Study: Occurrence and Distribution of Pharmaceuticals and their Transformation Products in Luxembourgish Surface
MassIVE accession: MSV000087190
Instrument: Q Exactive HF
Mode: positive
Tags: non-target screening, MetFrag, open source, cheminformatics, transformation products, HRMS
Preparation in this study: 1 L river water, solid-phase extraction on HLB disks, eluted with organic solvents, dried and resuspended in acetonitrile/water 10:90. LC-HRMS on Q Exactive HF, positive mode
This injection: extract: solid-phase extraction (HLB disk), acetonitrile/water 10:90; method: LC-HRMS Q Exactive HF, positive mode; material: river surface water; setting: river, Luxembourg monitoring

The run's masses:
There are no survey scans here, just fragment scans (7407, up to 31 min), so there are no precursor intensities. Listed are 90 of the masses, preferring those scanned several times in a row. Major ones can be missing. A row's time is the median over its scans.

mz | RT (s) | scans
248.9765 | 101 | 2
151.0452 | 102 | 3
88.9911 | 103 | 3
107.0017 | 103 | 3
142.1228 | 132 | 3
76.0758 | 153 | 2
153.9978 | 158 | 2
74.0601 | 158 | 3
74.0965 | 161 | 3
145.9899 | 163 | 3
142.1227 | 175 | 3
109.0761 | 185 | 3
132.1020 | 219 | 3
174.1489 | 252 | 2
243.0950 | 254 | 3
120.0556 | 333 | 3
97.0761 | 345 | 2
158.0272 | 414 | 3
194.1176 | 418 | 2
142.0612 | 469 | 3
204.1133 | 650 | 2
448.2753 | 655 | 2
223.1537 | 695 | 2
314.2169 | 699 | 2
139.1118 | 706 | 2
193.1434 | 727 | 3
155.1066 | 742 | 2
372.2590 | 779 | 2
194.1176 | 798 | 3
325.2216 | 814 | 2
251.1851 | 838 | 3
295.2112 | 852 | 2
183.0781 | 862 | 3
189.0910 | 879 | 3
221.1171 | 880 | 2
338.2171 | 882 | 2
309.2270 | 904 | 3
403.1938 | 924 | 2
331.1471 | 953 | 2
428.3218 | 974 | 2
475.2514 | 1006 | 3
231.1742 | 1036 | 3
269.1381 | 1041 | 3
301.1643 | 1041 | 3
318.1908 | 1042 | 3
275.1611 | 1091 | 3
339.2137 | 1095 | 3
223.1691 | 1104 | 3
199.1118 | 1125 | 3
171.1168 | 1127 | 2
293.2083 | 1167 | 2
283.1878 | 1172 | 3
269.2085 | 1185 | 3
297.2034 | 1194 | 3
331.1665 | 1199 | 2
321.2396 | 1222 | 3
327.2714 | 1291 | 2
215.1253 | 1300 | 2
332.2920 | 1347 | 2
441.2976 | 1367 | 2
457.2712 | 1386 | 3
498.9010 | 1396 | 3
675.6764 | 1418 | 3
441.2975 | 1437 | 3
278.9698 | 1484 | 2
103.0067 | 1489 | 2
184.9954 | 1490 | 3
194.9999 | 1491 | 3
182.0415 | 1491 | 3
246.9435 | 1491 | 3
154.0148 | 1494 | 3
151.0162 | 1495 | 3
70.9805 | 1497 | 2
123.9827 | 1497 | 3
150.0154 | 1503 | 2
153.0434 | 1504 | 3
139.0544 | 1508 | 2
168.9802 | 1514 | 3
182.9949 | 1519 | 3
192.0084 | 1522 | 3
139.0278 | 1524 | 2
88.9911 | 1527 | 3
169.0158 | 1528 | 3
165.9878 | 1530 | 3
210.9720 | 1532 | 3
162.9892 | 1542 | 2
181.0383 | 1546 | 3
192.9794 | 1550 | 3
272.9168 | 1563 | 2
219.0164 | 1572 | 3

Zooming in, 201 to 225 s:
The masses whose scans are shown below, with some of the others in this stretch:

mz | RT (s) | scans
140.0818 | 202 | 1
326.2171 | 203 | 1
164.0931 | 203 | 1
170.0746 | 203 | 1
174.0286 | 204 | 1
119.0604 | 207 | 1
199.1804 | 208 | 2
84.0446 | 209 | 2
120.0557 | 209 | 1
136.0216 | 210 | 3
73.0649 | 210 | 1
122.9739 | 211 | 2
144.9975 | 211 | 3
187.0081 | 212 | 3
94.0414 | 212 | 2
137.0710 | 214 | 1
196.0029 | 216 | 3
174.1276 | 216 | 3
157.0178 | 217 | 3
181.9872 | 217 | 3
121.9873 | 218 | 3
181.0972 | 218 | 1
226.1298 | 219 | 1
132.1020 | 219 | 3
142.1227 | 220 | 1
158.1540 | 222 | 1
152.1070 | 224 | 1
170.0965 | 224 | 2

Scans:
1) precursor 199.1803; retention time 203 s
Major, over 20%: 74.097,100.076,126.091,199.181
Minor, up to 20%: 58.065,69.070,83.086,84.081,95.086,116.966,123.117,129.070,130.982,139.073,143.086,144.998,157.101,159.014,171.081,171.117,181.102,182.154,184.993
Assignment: Likely formula C11H22N2O ([M+H]+, ion C11H23N2O+). Estimated probability 0.93. Class: Organic carbonic acids and derivatives.
Candidates for C11H22N2O [M+H]+, with the chance of each: 27% 3-cyclohexyl-1,1-diethylurea, CCN(CC)C(=O)NC1CCCCC1; 73% other
Assigned peaks: 199.181: C11H23N2O+ precursor; 182.154: C11H20NO+; 126.091: C7H12NO+; 123.117: C9H15+; 100.076: C5H10NO+; 83.086: C6H11+; 74.097: C4H12N+; 69.070: C5H9+; 58.065: C3H8N+

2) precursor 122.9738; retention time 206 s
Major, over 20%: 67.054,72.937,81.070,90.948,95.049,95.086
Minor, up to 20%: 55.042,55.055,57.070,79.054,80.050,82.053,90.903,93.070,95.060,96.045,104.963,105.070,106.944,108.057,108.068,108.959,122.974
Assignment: Losses from the precursor: H2O to 104.963, CH4O to 90.948.

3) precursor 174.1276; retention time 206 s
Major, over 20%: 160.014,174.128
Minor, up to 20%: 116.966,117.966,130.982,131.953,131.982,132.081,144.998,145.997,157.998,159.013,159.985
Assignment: Ion formula probably C12H16N+. Another ion of the same compound would help confirm this. Much of the strong signal is not assigned to this ion.

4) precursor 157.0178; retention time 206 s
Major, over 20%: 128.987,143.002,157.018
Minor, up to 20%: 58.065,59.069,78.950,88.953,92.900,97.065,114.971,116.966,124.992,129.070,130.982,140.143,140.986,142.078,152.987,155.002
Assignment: Losses from the precursor: C2H4 to 128.987, C3H6 to 114.971.

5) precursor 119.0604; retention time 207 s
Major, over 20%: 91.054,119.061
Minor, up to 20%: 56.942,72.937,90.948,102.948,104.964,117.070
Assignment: Likely formula C7H6N2 ([M+H]+, ion C7H7N2+).

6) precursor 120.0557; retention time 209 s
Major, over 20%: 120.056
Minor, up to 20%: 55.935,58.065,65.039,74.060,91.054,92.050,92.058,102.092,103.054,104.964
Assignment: The ion is C6H6N3+.

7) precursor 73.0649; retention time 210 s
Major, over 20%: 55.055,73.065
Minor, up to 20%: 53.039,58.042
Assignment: Likely formula C4H8O ([M+H]+, ion C4H9O+). Estimated probability 0.95. Class: Organooxygen compounds.
Candidates for C4H8O [M+H]+, with the chance of each: 47% Butanone, CCC(C)=O; 11% 2-methylpropanal, CC(C)C=O; 42% other
Assigned peaks: 73.065: C4H9O+ precursor; 55.055: C4H7+

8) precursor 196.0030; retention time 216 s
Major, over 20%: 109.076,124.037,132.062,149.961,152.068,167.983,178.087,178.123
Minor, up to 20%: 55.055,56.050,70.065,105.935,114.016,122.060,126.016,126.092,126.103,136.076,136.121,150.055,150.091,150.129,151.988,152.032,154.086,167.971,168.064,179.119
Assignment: Likely iron adduct ion: FeC4H12O5+. A better scan would help confirm this. Estimated probability 0.95.

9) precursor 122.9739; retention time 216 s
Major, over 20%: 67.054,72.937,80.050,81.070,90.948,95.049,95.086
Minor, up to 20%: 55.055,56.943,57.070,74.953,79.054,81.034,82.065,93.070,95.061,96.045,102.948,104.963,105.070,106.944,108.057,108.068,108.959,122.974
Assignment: Losses from the precursor: H2O to 104.963, CH4O to 90.948.

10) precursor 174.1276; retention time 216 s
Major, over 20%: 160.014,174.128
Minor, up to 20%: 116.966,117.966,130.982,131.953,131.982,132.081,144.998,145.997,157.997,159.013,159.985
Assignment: Ion formula probably C12H16N+. Another ion of the same compound would help confirm this. Much of the strong signal is not assigned to this ion.

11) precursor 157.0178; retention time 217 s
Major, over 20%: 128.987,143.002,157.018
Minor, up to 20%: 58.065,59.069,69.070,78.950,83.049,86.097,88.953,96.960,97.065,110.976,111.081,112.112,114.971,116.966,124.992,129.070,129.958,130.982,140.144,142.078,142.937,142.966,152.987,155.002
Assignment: Losses from the precursor: C2H4 to 128.987, C3H6 to 114.971.

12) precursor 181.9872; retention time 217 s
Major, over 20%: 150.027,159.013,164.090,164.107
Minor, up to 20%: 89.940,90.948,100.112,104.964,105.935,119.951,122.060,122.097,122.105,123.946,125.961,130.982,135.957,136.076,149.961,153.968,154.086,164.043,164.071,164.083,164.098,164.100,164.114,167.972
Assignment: Likely iron adduct ion: FeC3H10O5+. A better scan would help confirm this. Estimated probability 0.95.

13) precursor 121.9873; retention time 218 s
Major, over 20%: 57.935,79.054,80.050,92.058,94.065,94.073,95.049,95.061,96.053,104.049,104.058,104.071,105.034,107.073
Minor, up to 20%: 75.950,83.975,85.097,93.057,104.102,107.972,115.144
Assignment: No confident match or formula.

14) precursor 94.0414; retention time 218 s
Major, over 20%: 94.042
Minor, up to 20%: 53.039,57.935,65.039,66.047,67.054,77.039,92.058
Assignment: Losses from the precursor: CO to 66.047. Low-mass fragments fit 77.039 C6H5+, 65.039 C5H5+, 53.039 C4H5+.

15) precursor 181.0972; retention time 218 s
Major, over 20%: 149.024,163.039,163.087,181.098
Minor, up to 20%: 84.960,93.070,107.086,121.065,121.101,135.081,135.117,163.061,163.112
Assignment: Ion formula probably C9H13N2O2+.

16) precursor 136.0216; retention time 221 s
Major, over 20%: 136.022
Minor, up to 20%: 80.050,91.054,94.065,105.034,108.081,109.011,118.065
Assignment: Ion formula probably C7H6NS+.

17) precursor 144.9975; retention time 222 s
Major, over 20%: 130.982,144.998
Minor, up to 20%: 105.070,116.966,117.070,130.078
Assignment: Likely inorganic or metal-containing ion. Estimated probability 0.80.

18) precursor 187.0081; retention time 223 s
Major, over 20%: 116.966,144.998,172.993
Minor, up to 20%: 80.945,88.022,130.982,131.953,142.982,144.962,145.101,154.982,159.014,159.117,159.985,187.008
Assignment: Losses from the precursor: CH4O to 154.982, C2H2O to 144.998.

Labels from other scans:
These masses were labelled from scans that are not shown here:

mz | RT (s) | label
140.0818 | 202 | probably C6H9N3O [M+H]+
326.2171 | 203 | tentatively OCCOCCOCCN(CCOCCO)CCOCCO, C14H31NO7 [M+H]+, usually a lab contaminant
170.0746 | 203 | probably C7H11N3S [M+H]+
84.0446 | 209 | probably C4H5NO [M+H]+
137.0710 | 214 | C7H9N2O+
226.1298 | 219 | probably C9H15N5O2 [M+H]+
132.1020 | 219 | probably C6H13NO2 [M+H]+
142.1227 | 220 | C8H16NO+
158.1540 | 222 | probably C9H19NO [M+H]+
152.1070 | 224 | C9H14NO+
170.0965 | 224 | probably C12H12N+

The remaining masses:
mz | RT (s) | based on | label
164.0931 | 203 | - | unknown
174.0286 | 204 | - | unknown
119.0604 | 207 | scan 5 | probably C7H6N2 [M+H]+
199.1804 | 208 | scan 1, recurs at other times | probably C11H22N2O [M+H]+ (perhaps background, or a peak's tail)
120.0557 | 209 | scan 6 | probably C6H6N3+
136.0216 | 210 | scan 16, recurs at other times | tentatively C7H6NS+ (perhaps background, or a peak's tail)
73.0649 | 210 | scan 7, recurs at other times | probably C4H8O [M+H]+ (perhaps background, or a peak's tail)
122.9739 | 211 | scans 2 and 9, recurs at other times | unknown (perhaps background, or a peak's tail)
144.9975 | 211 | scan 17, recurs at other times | probably an inorganic or metal-containing ion (perhaps background, or a peak's tail)
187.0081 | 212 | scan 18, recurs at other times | unknown (perhaps background, or a peak's tail)
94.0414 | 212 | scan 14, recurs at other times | unknown (perhaps background, or a peak's tail)
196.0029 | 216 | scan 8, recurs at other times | probably an iron adduct ion (perhaps background, or a peak's tail)
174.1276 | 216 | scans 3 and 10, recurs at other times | tentatively C12H16N+ (the spectrum may be mixed) (perhaps background, or a peak's tail)
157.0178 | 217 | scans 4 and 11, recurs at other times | unknown (perhaps background, or a peak's tail)
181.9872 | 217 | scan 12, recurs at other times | probably an iron adduct ion (perhaps background, or a peak's tail)
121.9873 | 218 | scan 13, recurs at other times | unknown (perhaps background, or a peak's tail)
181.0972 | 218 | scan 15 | tentatively C9H13N2O2+